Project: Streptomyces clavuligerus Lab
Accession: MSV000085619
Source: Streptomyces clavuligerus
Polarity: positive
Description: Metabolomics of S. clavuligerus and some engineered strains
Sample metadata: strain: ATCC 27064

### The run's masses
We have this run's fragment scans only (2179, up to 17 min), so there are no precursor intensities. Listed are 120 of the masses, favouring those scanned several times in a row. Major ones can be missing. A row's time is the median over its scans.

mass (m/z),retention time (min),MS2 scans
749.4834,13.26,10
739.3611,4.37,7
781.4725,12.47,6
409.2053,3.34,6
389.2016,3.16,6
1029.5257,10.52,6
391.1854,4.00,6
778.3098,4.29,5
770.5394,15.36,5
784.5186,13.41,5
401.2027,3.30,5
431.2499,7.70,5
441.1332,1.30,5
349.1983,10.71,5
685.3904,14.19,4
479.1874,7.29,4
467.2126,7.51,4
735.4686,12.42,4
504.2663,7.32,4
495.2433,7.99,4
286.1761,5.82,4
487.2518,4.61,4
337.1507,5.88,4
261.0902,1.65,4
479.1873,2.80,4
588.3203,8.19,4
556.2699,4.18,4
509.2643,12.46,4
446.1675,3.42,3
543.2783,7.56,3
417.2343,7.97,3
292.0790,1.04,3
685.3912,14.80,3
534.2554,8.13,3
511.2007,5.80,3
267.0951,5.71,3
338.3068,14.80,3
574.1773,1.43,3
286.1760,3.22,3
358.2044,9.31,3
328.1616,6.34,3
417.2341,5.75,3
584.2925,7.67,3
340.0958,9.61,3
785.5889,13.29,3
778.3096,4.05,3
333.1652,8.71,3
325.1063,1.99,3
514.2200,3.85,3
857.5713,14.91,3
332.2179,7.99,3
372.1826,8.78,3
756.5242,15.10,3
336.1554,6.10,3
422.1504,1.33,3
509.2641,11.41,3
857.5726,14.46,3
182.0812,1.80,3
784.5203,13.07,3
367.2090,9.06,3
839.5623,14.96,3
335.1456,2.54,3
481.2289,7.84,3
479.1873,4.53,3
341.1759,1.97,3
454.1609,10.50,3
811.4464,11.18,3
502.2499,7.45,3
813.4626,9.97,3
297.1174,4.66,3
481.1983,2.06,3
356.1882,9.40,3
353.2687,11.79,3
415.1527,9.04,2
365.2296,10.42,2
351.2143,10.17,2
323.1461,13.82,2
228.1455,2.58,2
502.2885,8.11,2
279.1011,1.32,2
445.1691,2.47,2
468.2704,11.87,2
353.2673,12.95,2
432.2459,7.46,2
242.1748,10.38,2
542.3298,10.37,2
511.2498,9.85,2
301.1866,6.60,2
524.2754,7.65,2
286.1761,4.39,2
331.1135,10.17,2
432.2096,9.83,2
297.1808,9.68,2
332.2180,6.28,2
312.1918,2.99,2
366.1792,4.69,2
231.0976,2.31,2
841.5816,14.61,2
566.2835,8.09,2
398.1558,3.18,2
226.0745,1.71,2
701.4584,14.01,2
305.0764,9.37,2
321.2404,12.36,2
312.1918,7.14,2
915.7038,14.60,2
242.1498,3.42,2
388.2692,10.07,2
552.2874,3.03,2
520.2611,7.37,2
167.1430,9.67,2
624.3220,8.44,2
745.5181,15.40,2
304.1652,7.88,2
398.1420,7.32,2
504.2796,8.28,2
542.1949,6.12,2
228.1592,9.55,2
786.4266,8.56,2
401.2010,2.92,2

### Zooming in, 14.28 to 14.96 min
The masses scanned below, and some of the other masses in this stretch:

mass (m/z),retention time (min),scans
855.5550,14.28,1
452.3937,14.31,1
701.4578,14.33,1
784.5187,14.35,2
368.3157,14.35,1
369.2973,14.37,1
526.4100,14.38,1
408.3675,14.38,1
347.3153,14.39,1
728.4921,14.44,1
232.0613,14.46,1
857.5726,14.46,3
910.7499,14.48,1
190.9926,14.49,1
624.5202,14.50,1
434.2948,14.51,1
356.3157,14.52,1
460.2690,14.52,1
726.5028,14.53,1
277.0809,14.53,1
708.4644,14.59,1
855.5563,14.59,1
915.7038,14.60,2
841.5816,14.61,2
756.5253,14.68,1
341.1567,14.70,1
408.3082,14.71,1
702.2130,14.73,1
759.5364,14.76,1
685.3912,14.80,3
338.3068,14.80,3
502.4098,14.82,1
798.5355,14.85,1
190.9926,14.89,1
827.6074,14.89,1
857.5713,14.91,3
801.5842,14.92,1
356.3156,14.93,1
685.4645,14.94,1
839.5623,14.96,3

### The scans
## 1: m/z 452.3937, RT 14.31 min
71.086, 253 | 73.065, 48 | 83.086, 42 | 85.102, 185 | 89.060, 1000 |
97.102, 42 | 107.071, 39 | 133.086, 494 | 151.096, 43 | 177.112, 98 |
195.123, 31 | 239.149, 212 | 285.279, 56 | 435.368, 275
[M+NH4]+ of C24H50O6; probably CCCCCCCCCCCCCCOCCOCCOCCOCCOCCO or a near isomer. Likely class: Organooxygen compounds.
Peak assignments: 71.086 C5H11+; 73.065 C4H9O+; 83.086 C6H11+; 85.102 C6H13+; 97.102 C7H13+; 151.096 C6H15O4+; 239.149 C10H23O6+; 435.368 C24H51O6+ loss of NH3

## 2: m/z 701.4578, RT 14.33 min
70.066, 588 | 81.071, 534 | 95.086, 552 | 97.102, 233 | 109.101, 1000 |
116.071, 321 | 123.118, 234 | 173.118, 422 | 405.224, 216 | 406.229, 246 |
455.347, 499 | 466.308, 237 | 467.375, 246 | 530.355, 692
Small ions: 116.071 C5H10NO2+, 109.101 C8H13+, 97.102 C7H13+, 95.086 C7H11+, 81.071 C6H9+.

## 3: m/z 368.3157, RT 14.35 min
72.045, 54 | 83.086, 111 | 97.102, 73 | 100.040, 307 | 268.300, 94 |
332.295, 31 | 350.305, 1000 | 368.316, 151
[M+H]+ of C22H41NO3; probably 4-[[(Z)-octadec-9-enyl]amino]-4-oxobutanoic acid, CCCCCCCCC=CCCCCCCCCNC(=O)CCC(=O)O or a near isomer.
Peak assignments: 72.045 C3H6NO+; 83.086 C6H11+; 97.102 C7H13+; 100.040 C4H6NO2+; 268.300 C18H38N+; 350.305 C22H40NO2+ loss of H2O; 368.316 C22H42NO3+ precursor

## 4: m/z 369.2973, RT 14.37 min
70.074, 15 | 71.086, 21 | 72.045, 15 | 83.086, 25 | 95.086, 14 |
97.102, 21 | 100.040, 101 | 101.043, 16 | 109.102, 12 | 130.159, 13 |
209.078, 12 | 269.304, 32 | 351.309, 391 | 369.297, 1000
The ion is C20H42NaO4+. This ion alone may not settle the call.

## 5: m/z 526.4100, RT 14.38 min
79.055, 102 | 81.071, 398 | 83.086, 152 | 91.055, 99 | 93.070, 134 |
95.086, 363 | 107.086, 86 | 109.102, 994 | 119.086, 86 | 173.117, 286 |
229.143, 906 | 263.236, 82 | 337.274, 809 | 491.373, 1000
The ion is C30H56NO6+. Likely class: Glycerolipids.
Peak assignments: 79.055 C6H7+; 81.071 C6H9+; 83.086 C6H11+; 91.055 C7H7+; 93.070 C7H9+; 95.086 C7H11+; 107.086 C8H11+; 109.102 C8H13+; 119.086 C9H11+; 173.117 C9H17O3+; 229.143 C12H21O4+; 337.274 C21H37O3+; 491.373 C30H51O5+ loss of H2O + NH3

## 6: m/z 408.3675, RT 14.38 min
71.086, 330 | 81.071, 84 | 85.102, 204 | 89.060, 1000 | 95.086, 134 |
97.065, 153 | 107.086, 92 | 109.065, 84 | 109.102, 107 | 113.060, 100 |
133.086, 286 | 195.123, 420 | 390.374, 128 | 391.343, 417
Tentatively 2-[2-[2-(2-tetradecoxyethoxy)ethoxy]ethoxy]ethanol, CCCCCCCCCCCCCCOCCOCCOCCOCCO or a related isomer (C22H46O5, [M+NH4]+).
Peak assignments: 71.086 C5H11+; 81.071 C6H9+; 85.102 C6H13+; 95.086 C7H11+; 97.065 C6H9O+; 107.086 C8H11+; 109.065 C7H9O+; 109.102 C8H13+; 113.060 C6H9O2+; 195.123 C8H19O5+; 391.343 C22H47O5+ loss of NH3
Chance of each structure for C22H46O5 [M+NH4]+: 2-[2-[2-(2-tetradecoxyethoxy)ethoxy]ethoxy]ethanol, CCCCCCCCCCCCCCOCCOCCOCCOCCO (0.43); none of these (0.57)

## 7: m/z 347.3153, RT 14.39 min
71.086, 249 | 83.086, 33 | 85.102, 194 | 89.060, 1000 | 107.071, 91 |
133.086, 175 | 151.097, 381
[M+H]+ of C20H42O4; probably 2-[2-(2-tetradecoxyethoxy)ethoxy]ethanol, CCCCCCCCCCCCCCOCCOCCOCCO or a near isomer.
Peak assignments: 71.086 C5H11+; 85.102 C6H13+; 107.071 C4H11O3+; 151.097 C6H15O4+

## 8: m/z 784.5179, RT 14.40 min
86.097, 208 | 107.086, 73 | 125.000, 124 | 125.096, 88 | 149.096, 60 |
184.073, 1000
Small ions: 149.096 C10H13O+, 125.096 C8H13O+, 107.086 C8H11+, 86.097 C5H12N+.

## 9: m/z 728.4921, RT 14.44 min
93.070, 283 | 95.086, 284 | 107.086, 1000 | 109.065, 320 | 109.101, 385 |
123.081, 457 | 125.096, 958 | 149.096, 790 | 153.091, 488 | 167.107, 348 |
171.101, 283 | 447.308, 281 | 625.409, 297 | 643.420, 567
C39H70NO11+; most likely C39H66O11 as [M+NH4]+. No structure assigned.
Peak assignments: 93.070 C7H9+; 95.086 C7H11+; 107.086 C8H11+; 109.065 C7H9O+; 109.101 C8H13+; 123.081 C8H11O+; 125.096 C8H13O+; 149.096 C10H13O+; 153.091 C9H13O2+; 167.107 C10H15O2+; 171.101 C9H15O3+; 625.409 C38H57O7+; 643.420 C38H59O8+
Chance of each structure for C39H66O11 [M+NH4]+: O-Demethylabierixin, CC(=CC(C)C(=O)O)CCC(O)CC1CC(O)C(C)C2(O1)OC(C)(C1CCC(C)(C3OC(C4OC(O)(CO)C(C)CC4C)CC3C)O1)CC2C (0.05); C=CCOC(=O)C(C)C(OC)C(C)C1OC2(CCC(C)(C3CCC(CC)(C4OC(C5OC(O)(CO)C(C)CC5C)CC4C)O3)O2)CC(O)C1C (0.04); CC1CC(C)C(O)(CO)OC1C1CC(C)C(C2(C)CCC(C3(C)CC(C)C4(OC(CC5CCC(C)C(C(C)C(=O)O)O5)CC(O)C4C)O3)O2)O1 (in silico) (0.03); none of these (0.88)

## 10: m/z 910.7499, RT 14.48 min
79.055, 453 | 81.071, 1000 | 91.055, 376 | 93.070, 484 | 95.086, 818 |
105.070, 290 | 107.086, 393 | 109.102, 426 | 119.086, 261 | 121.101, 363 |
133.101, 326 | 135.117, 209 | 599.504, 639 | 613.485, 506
Tentative composition C57H100NO7+.
Peak assignments: 79.055 C6H7+; 81.071 C6H9+; 91.055 C7H7+; 93.070 C7H9+; 95.086 C7H11+; 105.070 C8H9+; 107.086 C8H11+; 109.102 C8H13+; 119.086 C9H11+; 121.101 C9H13+; 133.101 C10H13+; 135.117 C10H15+; 599.504 C39H67O4+; 613.485 C39H65O5+

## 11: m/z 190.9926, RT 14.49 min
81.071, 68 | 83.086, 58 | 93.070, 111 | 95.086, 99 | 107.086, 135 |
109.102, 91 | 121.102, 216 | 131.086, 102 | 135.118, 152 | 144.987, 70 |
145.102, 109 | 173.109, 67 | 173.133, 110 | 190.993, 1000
Mass differences fit CH2O2 to 144.987.

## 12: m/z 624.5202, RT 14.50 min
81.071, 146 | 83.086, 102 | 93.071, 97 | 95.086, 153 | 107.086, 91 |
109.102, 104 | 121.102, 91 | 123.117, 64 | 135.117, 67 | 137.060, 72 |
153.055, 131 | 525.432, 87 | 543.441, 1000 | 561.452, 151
Tentatively CCCCCC(=O)CCCCCCC(O)C1CCC(C(O)CCCCCCCCCCCCCCC2=CC(C)OC2=O)O1 or a related isomer (C37H66O6, [M+NH4]+). Likely class: Fatty Acyls.
Peak assignments: 81.071 C6H9+; 83.086 C6H11+; 93.071 C7H9+; 95.086 C7H11+; 107.086 C8H11+; 109.102 C8H13+; 121.102 C9H13+; 123.117 C9H15+; 135.117 C10H15+; 137.060 C8H9O2+; 153.055 C8H9O3+; 525.432 C35H57O3+; 543.441 C35H59O4+; 561.452 C35H61O5+

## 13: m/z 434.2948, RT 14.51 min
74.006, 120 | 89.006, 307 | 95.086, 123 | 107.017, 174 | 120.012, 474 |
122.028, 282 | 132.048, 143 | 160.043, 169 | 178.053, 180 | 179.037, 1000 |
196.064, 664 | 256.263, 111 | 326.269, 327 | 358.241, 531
Tentatively CCCCCCCCCCCCCCCC(=O)NC(CSCC(O)CO)C(=O)O or a related isomer (C22H43NO5S, [M+H]+). Likely class: Carboxylic acids and derivatives.
Peak assignments: 74.006 C2H4NS+; 89.006 C3H5OS+; 95.086 C7H11+; 107.017 C3H7O2S+; 120.012 C3H6NO2S+; 122.028 C3H8NO2S+; 132.048 C5H10NOS+; 160.043 C6H10NO2S+; 178.053 C6H12NO3S+; 179.037 C6H11O4S+; 196.064 C6H14NO4S+; 256.263 C16H34NO+; 326.269 C19H36NO3+; 358.241 C19H36NO3S+ loss of C3H8O2
Chance of each structure for C22H43NO5S [M+H]+: CCCCCCCCCCCCCCCC(=O)NC(CSCC(O)CO)C(=O)O (0.31); CCCCCCCCCCCCCCCC(=O)NC(CSC(CO)CO)C(=O)O (0.09); none of these (0.60)

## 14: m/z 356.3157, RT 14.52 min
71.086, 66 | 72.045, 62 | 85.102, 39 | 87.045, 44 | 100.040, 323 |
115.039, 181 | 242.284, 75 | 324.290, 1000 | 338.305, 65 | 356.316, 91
C21H42NO3+; most likely C21H41NO3 as [M+H]+. No structure assigned.
Peak assignments: 71.086 C5H11+; 72.045 C3H6NO+; 87.045 C4H7O2+; 100.040 C4H6NO2+; 115.039 C5H7O3+; 242.284 C16H36N+; 324.290 C20H38NO2+ loss of CH4O; 338.305 C21H40NO2+ loss of H2O; 356.316 C21H42NO3+ precursor
Chance of each structure for C21H41NO3 [M+H]+: methyl 4-(hexadecylamino)-4-oxobutanoate, CCCCCCCCCCCCCCCCNC(=O)CCC(=O)OC (0.50); none of these (0.50)

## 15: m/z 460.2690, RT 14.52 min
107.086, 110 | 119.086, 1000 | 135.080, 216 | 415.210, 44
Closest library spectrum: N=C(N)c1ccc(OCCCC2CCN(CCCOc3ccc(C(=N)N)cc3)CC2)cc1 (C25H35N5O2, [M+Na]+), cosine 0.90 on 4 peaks; too weak to name it. Tentative formulas, best first: C26H38NO6+ 0.84. If C26H38NO6+: fragments: 135.080 C9H11O+, 119.086 C9H11+, 107.086 C8H11+.

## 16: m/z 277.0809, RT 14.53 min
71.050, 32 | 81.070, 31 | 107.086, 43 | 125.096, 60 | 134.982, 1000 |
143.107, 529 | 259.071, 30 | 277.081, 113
C9H19NaO6P+; most likely C9H19O6P as [M+Na]+. No structure assigned.
Peak assignments: 107.086 C8H11+; 125.096 C8H13O+; 134.982 CH5NaO4P+; 143.107 C8H15O2+; 277.081 C9H19NaO6P+ precursor

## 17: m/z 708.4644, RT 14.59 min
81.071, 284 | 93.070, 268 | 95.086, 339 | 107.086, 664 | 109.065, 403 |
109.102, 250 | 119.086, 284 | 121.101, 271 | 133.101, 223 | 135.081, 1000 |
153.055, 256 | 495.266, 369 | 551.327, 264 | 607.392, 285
Small ions: 153.055 C8H9O3+, 135.081 C9H11O+, 133.101 C10H13+, 121.101 C9H13+, 119.086 C9H11+, 109.102 C8H13+, 109.065 C7H9O+, 107.086 C8H11+, 95.086 C7H11+, 93.070 C7H9+, 81.071 C6H9+.

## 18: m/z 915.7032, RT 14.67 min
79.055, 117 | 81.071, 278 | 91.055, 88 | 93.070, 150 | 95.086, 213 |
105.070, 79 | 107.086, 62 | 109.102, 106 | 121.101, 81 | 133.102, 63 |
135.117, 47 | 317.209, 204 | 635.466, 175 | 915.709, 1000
C57H96NaO7+; most likely C57H96O7 as [M+Na]+. No structure assigned.
Peak assignments: 79.055 C6H7+; 81.071 C6H9+; 91.055 C7H7+; 93.070 C7H9+; 95.086 C7H11+; 105.070 C8H9+; 107.086 C8H11+; 109.102 C8H13+; 121.101 C9H13+; 133.102 C10H13+; 135.117 C10H15+; 317.209 C18H30NaO3+; 635.466 C39H64NaO5+; 915.709 C57H96NaO7+ precursor

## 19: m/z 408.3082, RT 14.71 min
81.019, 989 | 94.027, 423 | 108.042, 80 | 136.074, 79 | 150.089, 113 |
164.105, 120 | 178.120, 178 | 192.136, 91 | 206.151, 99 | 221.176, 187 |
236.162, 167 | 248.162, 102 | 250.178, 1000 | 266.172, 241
No confident match or formula.

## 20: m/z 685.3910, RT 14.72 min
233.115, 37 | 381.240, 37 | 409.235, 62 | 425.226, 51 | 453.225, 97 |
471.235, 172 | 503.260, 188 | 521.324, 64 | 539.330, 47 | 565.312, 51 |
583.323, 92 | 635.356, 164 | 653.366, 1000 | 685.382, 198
Tentative formulas, best first: C34H57N2O12+ 0.21. Mass differences fit CH4O to 653.366.

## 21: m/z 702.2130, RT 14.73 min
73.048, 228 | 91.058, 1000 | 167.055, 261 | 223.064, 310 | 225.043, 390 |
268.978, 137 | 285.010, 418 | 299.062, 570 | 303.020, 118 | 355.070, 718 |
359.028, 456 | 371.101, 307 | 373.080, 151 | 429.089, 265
Likely siloxane background ion.

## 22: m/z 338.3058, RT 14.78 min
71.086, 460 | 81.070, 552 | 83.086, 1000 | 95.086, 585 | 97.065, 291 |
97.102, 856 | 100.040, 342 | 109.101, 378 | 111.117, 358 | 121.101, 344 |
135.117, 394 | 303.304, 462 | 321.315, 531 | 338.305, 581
Level 3: related to FA 18:1 amide, with +C3H4O (+56.0262 Da). Ion C21H40NO2+, neutral C21H39NO2. Treat the relationship as a lead only.
Peak assignments: 71.086 C5H11+; 81.070 C6H9+; 83.086 C6H11+; 95.086 C7H11+; 97.065 C6H9O+; 97.102 C7H13+; 109.101 C8H13+; 111.117 C8H15+; 121.101 C9H13+; 135.117 C10H15+; 338.305 C21H40NO2+ precursor

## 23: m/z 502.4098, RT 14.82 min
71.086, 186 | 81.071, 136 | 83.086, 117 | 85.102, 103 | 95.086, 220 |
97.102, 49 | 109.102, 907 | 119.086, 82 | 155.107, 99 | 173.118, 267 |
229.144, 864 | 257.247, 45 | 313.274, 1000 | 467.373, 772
Tentative composition C28H56NO6+.
Peak assignments: 71.086 C5H11+; 81.071 C6H9+; 83.086 C6H11+; 85.102 C6H13+; 95.086 C7H11+; 97.102 C7H13+; 109.102 C8H13+; 119.086 C9H11+; 155.107 C9H15O2+; 173.118 C9H17O3+; 229.144 C12H21O4+; 257.247 C16H33O2+; 313.274 C19H37O3+; 467.373 C28H51O5+ loss of H2O + NH3

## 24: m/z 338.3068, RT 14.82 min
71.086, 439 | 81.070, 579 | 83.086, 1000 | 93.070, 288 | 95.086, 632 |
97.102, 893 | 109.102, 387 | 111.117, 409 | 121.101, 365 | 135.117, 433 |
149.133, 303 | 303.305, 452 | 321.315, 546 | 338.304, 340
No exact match. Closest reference: FA 18:1 amide ([M+H]+ 282.2791), shifted by +56.0262 (+C3H4O). Ion C21H40NO2+, neutral C21H39NO2. The link is tentative.
Peak assignments: 71.086 C5H11+; 81.070 C6H9+; 83.086 C6H11+; 93.070 C7H9+; 95.086 C7H11+; 97.102 C7H13+; 109.102 C8H13+; 111.117 C8H15+; 121.101 C9H13+; 135.117 C10H15+; 149.133 C11H17+; 338.304 C21H40NO2+ precursor

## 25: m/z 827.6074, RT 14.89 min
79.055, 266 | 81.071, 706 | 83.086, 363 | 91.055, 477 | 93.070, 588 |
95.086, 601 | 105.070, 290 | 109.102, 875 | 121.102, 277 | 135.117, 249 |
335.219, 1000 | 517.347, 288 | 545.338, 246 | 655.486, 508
Small ions: 135.117 C10H15+, 121.102 C9H13+, 109.102 C8H13+, 105.070 C8H9+, 95.086 C7H11+, 93.070 C7H9+, 91.055 C7H7+, 83.086 C6H11+, 81.071 C6H9+, 79.055 C6H7+. Often a marker: 91.055 (benzyl or tropylium); isomers are possible.

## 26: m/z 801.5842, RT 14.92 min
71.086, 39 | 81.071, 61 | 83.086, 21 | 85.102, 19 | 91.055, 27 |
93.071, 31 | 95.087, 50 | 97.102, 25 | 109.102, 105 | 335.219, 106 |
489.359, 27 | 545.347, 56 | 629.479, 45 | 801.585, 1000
Tentative composition C43H81N2O11+. This ion alone may not settle the call.
Peak assignments: 71.086 C5H11+; 81.071 C6H9+; 83.086 C6H11+; 85.102 C6H13+; 91.055 C7H7+; 93.071 C7H9+; 95.087 C7H11+; 97.102 C7H13+; 109.102 C8H13+; 335.219 C15H31N2O6+; 801.585 C43H81N2O11+ precursor

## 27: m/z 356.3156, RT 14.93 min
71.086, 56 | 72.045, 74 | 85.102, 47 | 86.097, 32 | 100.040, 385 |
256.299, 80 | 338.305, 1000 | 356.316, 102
C21H42NO3+; most likely C21H41NO3 as [M+H]+. No structure assigned. Likely class: Fatty Acyls.
Peak assignments: 71.086 C5H11+; 72.045 C3H6NO+; 85.102 C6H13+; 100.040 C4H6NO2+; 338.305 C21H40NO2+ loss of H2O; 356.316 C21H42NO3+ precursor
Chance of each structure for C21H41NO3 [M+H]+: CCCCCCCCCCCCCCCCCNC(=O)CCC(=O)O (in silico) (0.24); none of these (0.76)

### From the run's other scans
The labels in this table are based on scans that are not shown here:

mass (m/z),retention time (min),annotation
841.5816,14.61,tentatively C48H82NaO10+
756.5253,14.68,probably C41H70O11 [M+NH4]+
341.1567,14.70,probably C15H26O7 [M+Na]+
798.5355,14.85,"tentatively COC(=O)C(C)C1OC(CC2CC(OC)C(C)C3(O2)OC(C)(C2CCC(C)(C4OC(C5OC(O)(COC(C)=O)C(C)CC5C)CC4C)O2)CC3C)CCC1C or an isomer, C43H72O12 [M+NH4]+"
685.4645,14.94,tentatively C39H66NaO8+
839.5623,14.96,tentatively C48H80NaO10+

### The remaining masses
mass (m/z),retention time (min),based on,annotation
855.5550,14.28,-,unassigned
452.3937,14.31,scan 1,"likely CCCCCCCCCCCCCCOCCOCCOCCOCCOCCO or an isomer, C24H50O6 [M+NH4]+, usually a lab contaminant"
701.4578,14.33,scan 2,unassigned
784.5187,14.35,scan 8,unassigned
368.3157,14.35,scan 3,"likely 4-[[(Z)-octadec-9-enyl]amino]-4-oxobutanoic acid or an isomer, C22H41NO3 [M+H]+"
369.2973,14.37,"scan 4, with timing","probably [M+Na]+ of the molecule that gives 347.3153 (likely 2-[2-(2-tetradecoxyethoxy)ethoxy]ethanol or an isomer), usually a lab contaminant"
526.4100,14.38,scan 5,C30H56NO6+
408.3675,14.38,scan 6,"tentatively 2-[2-[2-(2-tetradecoxyethoxy)ethoxy]ethoxy]ethanol or an isomer, C22H46O5 [M+NH4]+, usually a lab contaminant"
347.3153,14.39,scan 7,"likely 2-[2-(2-tetradecoxyethoxy)ethoxy]ethanol or an isomer, C20H42O4 [M+H]+, usually a lab contaminant"
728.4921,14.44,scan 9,probably C39H66O11 [M+NH4]+
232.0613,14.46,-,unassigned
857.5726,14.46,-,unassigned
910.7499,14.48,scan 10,tentatively C57H100NO7+
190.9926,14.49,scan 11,unassigned
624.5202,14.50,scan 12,"tentatively CCCCCC(=O)CCCCCCC(O)C1CCC(C(O)CCCCCCCCCCCCCCC2=CC(C)OC2=O)O1 or an isomer, C37H66O6 [M+NH4]+"
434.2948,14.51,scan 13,"tentatively CCCCCCCCCCCCCCCC(=O)NC(CSCC(O)CO)C(=O)O or an isomer, C22H43NO5S [M+H]+"
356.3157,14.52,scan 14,probably C21H41NO3 [M+H]+
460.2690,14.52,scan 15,unassigned
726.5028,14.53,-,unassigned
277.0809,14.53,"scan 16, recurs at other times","probably C9H19O6P [M+Na]+ (perhaps background, or a peak's tail)"
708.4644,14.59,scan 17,unassigned
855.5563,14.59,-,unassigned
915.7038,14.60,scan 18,probably C57H96O7 [M+Na]+
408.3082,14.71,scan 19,unassigned
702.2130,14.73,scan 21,probably a siloxane background ion
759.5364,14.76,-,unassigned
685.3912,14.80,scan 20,unassigned
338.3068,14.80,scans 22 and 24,probably C21H39NO2 [M+H]+
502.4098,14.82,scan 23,tentatively C28H56NO6+
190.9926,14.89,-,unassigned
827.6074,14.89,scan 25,unassigned
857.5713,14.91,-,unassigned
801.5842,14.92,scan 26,tentatively C43H81N2O11+
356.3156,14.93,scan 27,probably C21H41NO3 [M+H]+

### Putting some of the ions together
- At 14.39 min, 2 masses probably come from one molecule, likely 2-[2-(2-tetradecoxyethoxy)ethoxy]ethanol or an isomer (C20H42O4), usually a lab contaminant: 347.3153 [M+H]+ and 369.2973 [M+Na]+.